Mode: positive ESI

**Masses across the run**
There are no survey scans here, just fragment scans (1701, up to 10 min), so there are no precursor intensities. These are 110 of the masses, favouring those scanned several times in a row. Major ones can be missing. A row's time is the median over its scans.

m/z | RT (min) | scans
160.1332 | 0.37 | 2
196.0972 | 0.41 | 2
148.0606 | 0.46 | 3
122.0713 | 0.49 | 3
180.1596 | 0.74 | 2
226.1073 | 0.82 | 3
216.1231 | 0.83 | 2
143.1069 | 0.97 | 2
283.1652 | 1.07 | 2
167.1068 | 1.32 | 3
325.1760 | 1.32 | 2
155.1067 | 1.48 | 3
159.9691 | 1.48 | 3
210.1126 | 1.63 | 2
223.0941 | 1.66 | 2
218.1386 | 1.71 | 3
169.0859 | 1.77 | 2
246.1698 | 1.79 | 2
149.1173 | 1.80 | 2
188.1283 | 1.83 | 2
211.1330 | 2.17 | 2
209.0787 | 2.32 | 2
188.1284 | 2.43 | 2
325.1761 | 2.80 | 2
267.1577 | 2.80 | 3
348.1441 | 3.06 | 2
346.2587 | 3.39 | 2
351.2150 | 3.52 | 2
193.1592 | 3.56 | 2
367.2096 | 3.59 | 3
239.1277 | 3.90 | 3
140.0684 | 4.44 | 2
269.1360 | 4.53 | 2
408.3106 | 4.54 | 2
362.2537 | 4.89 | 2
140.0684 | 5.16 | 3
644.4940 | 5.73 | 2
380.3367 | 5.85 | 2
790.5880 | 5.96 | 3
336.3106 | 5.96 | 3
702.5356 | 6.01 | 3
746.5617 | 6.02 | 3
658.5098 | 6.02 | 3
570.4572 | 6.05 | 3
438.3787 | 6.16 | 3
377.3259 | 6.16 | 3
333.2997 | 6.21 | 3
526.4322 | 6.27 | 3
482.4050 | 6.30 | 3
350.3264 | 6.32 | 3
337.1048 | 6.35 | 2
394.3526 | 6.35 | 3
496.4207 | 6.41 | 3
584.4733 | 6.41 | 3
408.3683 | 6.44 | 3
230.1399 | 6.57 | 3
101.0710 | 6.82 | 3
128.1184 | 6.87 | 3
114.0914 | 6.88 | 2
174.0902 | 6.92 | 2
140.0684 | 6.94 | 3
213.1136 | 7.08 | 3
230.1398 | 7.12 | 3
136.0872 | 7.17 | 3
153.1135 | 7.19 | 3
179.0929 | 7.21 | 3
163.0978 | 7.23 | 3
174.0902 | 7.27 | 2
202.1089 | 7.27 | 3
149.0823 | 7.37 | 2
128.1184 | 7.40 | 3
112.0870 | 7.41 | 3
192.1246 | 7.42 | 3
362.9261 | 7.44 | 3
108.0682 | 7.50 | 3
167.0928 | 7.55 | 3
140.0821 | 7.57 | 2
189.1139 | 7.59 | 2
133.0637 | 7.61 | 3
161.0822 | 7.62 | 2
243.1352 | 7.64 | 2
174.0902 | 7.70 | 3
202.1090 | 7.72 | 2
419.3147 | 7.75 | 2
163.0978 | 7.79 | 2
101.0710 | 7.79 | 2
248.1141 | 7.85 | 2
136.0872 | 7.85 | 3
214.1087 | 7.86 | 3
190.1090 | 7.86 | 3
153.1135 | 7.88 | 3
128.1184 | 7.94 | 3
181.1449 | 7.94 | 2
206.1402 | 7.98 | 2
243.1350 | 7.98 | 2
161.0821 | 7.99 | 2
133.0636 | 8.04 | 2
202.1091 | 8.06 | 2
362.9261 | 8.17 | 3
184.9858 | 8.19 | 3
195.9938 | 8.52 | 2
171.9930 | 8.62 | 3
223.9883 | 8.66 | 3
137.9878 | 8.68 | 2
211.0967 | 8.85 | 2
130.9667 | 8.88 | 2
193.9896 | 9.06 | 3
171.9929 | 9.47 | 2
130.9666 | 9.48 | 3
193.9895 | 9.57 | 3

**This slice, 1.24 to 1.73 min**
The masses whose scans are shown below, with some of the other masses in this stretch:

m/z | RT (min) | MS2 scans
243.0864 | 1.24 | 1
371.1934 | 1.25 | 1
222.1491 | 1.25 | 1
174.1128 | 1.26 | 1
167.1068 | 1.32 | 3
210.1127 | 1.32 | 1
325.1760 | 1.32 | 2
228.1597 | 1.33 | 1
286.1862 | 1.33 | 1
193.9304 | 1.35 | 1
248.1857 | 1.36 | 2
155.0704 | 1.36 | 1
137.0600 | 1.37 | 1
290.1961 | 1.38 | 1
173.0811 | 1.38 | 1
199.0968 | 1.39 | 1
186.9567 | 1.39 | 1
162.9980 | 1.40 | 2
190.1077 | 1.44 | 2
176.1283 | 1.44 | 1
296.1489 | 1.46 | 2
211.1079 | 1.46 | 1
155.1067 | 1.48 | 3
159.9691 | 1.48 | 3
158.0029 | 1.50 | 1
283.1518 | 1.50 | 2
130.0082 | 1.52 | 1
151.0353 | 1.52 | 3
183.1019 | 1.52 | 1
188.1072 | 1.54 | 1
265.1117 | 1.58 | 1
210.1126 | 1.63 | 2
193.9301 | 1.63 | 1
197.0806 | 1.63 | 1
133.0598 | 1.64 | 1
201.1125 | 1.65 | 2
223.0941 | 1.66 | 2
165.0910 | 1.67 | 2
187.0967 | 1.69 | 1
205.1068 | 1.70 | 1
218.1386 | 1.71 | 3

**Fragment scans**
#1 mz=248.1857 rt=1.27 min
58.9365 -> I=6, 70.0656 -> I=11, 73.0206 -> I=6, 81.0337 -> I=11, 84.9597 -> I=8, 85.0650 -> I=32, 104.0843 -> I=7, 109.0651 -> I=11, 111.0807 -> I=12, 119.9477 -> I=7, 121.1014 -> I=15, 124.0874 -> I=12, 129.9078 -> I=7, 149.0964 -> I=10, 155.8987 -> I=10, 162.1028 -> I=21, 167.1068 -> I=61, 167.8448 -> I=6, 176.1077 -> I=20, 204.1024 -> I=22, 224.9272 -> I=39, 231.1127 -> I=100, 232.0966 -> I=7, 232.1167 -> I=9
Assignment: Ion formula C12H26NO4+; adduct and structure open. A better scan would help confirm this.

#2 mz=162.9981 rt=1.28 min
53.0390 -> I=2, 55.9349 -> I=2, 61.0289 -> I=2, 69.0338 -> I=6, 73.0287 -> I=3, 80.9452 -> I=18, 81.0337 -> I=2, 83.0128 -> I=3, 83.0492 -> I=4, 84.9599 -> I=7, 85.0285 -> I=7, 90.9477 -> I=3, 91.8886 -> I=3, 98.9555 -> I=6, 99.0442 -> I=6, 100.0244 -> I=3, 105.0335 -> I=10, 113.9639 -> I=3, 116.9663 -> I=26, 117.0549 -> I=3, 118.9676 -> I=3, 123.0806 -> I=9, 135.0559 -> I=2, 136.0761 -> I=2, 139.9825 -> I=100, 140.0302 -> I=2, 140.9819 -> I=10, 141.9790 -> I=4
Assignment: Reads as inorganic or metal-containing ion. Confidence 0.80.

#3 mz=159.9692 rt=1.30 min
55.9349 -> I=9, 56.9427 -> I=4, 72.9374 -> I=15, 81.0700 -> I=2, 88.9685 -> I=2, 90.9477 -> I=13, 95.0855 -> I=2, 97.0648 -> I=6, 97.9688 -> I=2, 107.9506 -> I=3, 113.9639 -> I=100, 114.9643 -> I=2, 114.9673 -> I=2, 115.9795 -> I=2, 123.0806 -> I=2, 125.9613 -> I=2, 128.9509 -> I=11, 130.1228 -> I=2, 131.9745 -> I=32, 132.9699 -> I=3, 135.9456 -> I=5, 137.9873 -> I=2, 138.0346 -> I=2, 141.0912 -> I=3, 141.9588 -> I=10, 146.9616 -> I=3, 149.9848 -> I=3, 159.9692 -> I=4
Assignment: Reads as inorganic or metal-containing ion. Confidence 0.80.

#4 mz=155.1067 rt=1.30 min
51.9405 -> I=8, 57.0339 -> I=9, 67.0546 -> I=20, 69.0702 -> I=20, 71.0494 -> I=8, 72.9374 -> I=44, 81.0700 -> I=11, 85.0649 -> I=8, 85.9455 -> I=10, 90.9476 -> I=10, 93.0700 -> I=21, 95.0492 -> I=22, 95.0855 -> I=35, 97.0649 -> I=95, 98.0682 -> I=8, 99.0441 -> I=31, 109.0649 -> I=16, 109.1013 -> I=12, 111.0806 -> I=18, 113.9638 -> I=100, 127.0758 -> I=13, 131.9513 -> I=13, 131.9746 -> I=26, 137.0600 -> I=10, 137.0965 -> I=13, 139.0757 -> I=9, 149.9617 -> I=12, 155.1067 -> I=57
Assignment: Ion C9H15O2+, likely [M+H]+ of C9H14O2; structure open. Confidence 0.97.
Peak assignments: 155.1067 C9H15O2+ precursor | 139.0757 C8H11O2+ | 137.0965 C9H13O+ | 127.0758 C7H11O2+ | 111.0806 C7H11O+ | 109.1013 C8H13+ | 109.0649 C7H9O+ | 99.0441 C5H7O2+ | 97.0649 C6H9O+ | 95.0855 C7H11+ | 95.0492 C6H7O+ | 93.0700 C7H9+ | 85.0649 C5H9O+ | 81.0700 C6H9+ | 71.0494 C4H7O+ | 69.0702 C5H9+ | 67.0546 C5H7+ | 57.0339 C3H5O+

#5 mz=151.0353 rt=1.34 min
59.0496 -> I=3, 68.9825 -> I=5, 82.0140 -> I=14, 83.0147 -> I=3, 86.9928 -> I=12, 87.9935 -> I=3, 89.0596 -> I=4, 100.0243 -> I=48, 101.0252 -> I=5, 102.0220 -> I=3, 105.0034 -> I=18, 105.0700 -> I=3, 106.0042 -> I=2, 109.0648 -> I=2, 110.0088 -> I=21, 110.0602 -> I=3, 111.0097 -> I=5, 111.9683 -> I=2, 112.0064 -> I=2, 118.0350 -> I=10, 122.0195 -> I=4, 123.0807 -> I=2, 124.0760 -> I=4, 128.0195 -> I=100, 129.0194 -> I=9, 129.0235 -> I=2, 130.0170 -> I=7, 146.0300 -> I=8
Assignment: Likely magnesium adduct ion: MgC5H7N2O2+. Confidence 0.79.

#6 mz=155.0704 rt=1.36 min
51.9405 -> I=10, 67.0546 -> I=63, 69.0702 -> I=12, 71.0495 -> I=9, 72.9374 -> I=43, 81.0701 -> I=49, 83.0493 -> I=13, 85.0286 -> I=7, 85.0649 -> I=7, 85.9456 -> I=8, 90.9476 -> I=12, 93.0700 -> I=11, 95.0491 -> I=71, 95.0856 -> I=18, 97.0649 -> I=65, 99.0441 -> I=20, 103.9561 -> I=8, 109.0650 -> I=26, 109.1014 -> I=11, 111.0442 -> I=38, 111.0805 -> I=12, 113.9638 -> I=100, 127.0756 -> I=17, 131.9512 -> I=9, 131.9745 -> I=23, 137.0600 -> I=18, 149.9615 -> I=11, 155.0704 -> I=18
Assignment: Ion formula C8H11O3+; adduct and structure open. Confidence 0.96.
Peak assignments: 155.0704 C8H11O3+ precursor | 137.0600 C8H9O2+ | 127.0756 C7H11O2+ | 111.0805 C7H11O+ | 111.0442 C6H7O2+ | 109.0650 C7H9O+ | 99.0441 C5H7O2+ | 97.0649 C6H9O+ | 95.0491 C6H7O+ | 93.0700 C7H9+ | 85.0649 C5H9O+ | 85.0286 C4H5O2+ | 83.0493 C5H7O+ | 81.0701 C6H9+ | 71.0495 C4H7O+ | 69.0702 C5H9+ | 67.0546 C5H7+

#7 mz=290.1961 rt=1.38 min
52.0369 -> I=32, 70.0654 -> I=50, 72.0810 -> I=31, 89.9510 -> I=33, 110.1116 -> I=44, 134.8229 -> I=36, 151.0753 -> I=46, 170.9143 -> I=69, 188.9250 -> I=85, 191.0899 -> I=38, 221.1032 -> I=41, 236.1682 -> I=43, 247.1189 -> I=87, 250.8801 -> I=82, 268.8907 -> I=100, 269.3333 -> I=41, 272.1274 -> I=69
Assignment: Best ion formula, uncertain: C14H28NO5+. A better scan would help confirm this.

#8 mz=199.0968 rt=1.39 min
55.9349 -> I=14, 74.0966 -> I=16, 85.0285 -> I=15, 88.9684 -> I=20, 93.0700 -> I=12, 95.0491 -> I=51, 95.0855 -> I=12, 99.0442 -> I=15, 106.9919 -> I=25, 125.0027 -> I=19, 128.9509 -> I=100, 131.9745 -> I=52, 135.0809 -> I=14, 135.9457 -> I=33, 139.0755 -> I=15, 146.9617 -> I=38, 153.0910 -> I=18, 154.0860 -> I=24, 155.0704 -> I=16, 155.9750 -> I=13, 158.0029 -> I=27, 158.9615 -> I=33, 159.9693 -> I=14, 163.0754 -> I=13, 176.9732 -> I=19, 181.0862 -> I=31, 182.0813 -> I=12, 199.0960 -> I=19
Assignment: Ion formula C10H15O4+; adduct and structure open. A better scan would help confirm this. Some main peaks are unassigned, so the spectrum may be mixed.

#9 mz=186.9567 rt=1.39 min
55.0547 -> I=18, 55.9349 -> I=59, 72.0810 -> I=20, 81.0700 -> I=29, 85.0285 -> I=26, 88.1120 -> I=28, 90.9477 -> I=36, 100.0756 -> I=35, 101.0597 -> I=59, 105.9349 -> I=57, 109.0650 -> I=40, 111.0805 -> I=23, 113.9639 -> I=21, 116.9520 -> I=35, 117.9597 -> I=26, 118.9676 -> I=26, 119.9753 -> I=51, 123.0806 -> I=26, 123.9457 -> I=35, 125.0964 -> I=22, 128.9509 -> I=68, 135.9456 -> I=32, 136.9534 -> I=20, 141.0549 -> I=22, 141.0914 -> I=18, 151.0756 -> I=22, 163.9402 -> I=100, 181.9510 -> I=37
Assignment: Likely iron adduct ion: FeC4H5NO4+. Confidence 0.88.

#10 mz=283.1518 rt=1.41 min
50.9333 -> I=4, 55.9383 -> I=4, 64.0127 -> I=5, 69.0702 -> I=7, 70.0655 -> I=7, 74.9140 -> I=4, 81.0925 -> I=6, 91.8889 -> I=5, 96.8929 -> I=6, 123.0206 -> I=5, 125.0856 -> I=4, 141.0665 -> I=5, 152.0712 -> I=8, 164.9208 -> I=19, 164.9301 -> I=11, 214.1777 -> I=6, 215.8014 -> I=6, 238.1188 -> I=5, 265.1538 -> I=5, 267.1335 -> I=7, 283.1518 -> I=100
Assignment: Low-mass fragments fit 70.0655 C4H8N+, 69.0702 C5H9+. No formula scored well. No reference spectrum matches.

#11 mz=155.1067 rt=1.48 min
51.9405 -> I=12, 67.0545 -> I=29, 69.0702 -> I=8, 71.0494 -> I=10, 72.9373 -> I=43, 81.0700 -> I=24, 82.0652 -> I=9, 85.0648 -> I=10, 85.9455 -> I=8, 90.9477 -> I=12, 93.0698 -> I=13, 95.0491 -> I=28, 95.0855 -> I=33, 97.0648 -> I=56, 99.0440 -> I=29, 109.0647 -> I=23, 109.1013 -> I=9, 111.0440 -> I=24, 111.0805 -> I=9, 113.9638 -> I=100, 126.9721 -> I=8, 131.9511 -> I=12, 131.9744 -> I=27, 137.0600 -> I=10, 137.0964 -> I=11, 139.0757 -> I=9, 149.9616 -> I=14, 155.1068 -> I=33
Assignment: Ion C9H15O2+, likely [M+H]+ of C9H14O2; structure open. Confidence 0.97.
Peak assignments: 155.1068 C9H15O2+ precursor | 139.0757 C8H11O2+ | 137.0964 C9H13O+ | 111.0805 C7H11O+ | 111.0440 C6H7O2+ | 109.1013 C8H13+ | 109.0647 C7H9O+ | 99.0440 C5H7O2+ | 97.0648 C6H9O+ | 95.0855 C7H11+ | 95.0491 C6H7O+ | 93.0698 C7H9+ | 85.0648 C5H9O+ | 81.0700 C6H9+ | 71.0494 C4H7O+ | 69.0702 C5H9+ | 67.0545 C5H7+

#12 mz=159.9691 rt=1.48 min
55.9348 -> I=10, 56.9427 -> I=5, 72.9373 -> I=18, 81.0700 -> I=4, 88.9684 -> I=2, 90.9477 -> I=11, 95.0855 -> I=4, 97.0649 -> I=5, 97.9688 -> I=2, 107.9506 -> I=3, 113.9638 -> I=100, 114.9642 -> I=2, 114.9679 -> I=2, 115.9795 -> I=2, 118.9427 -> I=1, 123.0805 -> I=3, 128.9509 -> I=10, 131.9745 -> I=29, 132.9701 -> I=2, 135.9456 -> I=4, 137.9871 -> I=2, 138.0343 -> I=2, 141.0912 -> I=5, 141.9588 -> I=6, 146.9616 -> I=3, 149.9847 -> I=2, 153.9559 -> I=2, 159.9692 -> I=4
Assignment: Reads as inorganic or metal-containing ion. Confidence 0.80.

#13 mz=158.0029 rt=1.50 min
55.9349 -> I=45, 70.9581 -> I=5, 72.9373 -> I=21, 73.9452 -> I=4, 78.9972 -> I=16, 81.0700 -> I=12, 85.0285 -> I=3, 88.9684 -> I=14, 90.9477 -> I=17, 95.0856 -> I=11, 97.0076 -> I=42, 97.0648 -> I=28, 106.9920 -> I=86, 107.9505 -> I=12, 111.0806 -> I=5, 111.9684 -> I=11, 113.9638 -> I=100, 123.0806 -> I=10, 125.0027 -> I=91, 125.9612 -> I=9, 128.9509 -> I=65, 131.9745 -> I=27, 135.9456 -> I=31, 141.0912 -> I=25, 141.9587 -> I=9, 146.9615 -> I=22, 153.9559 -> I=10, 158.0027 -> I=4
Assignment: Likely iron adduct ion: FeC5H10O2+. Confidence 0.97.

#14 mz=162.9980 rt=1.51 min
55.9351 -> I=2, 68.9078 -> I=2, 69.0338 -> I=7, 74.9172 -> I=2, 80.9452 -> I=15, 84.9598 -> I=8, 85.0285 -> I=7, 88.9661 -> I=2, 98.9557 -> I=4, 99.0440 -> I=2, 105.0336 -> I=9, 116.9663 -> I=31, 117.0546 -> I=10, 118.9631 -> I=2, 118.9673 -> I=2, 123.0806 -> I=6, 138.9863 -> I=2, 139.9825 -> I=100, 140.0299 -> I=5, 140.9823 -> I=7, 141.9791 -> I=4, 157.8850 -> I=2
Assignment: Reads as inorganic or metal-containing ion. Confidence 0.80.

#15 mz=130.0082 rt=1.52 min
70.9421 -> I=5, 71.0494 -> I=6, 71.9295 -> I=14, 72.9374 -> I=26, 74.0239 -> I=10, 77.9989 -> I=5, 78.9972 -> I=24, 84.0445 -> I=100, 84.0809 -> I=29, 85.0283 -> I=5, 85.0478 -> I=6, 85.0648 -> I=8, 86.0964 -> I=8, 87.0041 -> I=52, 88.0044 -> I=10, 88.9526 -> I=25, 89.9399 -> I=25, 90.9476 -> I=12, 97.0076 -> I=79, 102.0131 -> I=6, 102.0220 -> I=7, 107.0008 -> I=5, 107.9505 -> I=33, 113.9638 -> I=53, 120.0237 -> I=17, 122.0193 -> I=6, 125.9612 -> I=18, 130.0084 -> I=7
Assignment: Low-mass fragments fit 85.0283 C4H5O2+. No formula scored well. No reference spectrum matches.

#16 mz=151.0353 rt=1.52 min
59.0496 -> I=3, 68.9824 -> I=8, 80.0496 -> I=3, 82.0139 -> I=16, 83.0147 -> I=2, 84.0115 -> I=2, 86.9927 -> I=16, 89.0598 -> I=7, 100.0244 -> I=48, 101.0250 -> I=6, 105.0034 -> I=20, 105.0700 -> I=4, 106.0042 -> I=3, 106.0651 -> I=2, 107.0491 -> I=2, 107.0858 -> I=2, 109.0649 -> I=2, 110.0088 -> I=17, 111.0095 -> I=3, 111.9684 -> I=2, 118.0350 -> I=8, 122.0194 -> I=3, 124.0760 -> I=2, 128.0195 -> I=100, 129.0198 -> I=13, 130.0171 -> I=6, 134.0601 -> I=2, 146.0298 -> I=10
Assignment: Likely magnesium adduct ion: MgC5H7N2O2+. Confidence 0.79.

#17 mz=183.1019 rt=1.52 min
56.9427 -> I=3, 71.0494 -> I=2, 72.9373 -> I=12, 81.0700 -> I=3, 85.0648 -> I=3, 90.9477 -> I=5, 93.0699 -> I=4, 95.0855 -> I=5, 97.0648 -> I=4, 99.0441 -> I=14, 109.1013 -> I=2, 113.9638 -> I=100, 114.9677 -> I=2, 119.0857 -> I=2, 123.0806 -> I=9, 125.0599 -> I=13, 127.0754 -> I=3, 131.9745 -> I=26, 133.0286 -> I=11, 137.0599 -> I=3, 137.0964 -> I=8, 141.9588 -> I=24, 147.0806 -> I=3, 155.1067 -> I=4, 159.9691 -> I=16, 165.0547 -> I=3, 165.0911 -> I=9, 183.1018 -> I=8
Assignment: Ion formula C10H15O3+; adduct and structure open. Possibly formed in the source. Some main peaks are unassigned, so the spectrum may be mixed.

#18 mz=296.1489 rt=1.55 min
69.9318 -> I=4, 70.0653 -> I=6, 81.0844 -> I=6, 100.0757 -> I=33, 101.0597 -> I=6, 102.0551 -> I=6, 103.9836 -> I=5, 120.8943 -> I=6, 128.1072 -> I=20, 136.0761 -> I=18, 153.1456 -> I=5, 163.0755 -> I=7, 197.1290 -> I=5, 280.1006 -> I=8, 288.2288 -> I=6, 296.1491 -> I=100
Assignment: Best ion formula, uncertain: C15H22NO5+. Confidence 0.66.
Chance of each structure for C15H21NO5 [M+H]+: methyl 4-hydroxy-3-(3-morpholin-4-ylpropoxy)benzoate, COC(=O)c1ccc(O)c(OCCCN2CCOCC2)c1 13% | 3-methoxy-4-(3-morpholin-4-ylpropoxy)benzoic acid, COc1cc(C(=O)O)ccc1OCCCN1CCOCC1 8% | 4-methoxy-3-(3-morpholin-4-ylpropoxy)benzoic acid, COc1ccc(C(=O)O)cc1OCCCN1CCOCC1 3% | something else 76%
Peak assignments: 296.1491 C15H22NO5+ precursor | 163.0755 C10H11O2+ | 136.0761 C8H10NO+ | 128.1072 C7H14NO+ | 102.0551 C4H8NO2+ | 101.0597 C5H9O2+ | 100.0757 C5H10NO+ | 70.0653 C4H8N+

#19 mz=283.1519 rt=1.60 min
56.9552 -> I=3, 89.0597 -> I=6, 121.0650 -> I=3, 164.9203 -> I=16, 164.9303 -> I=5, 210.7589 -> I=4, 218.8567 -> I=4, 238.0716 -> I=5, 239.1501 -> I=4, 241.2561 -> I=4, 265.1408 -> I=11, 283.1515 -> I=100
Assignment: Best ion formula, uncertain: C13H24NaO5+. Another ion of the same compound would help confirm this.

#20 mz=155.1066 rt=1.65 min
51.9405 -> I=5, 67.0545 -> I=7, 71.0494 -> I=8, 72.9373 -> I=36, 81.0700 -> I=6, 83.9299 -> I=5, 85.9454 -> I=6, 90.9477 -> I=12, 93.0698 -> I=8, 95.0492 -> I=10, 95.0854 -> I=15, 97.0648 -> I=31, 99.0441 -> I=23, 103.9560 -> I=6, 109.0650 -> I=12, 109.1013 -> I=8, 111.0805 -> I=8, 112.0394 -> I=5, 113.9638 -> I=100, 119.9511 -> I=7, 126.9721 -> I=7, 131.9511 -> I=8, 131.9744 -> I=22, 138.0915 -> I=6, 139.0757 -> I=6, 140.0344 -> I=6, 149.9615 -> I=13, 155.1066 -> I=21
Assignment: Ion C9H15O2+, likely [M+H]+ of C9H14O2; structure open. Some main peaks are unassigned, so the spectrum may be mixed.

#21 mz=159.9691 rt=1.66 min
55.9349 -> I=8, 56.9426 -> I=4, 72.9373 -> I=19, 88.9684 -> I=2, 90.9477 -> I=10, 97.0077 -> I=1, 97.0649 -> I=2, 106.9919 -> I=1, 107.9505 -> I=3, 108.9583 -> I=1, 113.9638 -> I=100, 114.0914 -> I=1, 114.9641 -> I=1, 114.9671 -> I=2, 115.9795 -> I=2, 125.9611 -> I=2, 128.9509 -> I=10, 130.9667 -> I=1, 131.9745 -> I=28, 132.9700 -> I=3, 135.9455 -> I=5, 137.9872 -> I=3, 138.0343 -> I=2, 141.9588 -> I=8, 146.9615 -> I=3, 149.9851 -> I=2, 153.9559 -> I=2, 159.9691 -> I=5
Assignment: Reads as inorganic or metal-containing ion. Confidence 0.80.

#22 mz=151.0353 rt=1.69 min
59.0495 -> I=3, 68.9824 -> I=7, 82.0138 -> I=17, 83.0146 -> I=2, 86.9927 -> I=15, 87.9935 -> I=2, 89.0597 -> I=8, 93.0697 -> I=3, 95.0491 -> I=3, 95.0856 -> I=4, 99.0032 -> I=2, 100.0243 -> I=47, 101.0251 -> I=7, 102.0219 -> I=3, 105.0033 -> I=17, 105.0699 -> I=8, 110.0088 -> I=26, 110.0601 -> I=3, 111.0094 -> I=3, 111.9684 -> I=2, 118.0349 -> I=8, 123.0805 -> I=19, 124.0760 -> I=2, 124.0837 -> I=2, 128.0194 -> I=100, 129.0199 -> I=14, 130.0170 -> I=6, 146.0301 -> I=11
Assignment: Likely magnesium adduct ion: MgC5H7N2O2+. Confidence 0.79.

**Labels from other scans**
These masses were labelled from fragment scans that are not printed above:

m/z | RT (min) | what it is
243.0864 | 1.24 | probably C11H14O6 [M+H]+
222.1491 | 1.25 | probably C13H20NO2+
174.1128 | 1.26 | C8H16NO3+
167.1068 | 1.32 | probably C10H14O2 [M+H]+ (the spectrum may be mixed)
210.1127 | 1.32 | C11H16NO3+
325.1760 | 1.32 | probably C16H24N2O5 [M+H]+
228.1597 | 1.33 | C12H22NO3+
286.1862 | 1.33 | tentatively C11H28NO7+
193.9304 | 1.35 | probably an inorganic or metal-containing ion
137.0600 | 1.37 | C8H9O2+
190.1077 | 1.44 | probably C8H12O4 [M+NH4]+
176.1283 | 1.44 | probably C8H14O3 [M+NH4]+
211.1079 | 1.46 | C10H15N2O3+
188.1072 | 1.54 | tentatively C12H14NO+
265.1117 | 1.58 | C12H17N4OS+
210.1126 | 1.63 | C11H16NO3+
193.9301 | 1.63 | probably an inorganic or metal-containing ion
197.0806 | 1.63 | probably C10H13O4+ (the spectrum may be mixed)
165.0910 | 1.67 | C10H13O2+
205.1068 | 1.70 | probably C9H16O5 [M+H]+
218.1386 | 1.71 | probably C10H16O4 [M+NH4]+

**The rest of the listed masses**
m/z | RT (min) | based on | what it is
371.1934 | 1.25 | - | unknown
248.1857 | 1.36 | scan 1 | probably C12H26NO4+
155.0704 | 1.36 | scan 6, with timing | probably [M+H-H2O]+ of the molecule that gives 190.1077 (C8H12O4)
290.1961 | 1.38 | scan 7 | tentatively C14H28NO5+
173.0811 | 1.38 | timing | probably [M+H]+ of the molecule that gives 190.1077 (C8H12O4)
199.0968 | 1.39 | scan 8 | probably C10H15O4+ (the spectrum may be mixed)
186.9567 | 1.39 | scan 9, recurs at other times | probably an iron adduct ion (perhaps background, or a peak's tail)
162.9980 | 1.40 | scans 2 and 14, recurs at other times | probably an inorganic or metal-containing ion (perhaps background, or a peak's tail)
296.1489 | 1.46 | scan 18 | tentatively C15H22NO5+
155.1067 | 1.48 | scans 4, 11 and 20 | probably C9H14O2 [M+H]+
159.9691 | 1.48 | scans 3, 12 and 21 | probably an inorganic or metal-containing ion
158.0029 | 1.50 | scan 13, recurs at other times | probably an iron adduct ion (perhaps background, or a peak's tail)
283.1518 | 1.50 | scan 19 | tentatively C13H24NaO5+
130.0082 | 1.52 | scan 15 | unknown
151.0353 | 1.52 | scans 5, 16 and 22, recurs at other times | probably a magnesium adduct ion (perhaps background, or a peak's tail)
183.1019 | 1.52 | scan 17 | probably C10H15O3+ (the spectrum may be mixed)
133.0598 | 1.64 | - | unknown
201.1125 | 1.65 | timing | probably [M+H]+ of the molecule that gives 218.1386 (C10H16O4)
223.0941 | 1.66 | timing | probably [M+Na]+ of the molecule that gives 218.1386 (C10H16O4)
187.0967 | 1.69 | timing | probably [M+H-H2O]+ of the molecule that gives 205.1068 (C9H16O5)

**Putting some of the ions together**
- At 1.44 min, 3 masses probably come from one molecule, C8H12O4: 190.1077 [M+NH4]+, 173.0811 [M+H]+ and 155.0704 [M+H-H2O]+.
- At 1.70 min, 2 masses probably come from one molecule, C9H16O5: 205.1068 [M+H]+ and 187.0967 [M+H-H2O]+.
- At 1.71 min, 3 masses probably come from one molecule, C10H16O4: 218.1386 [M+NH4]+, 201.1125 [M+H]+ and 223.0941 [M+Na]+.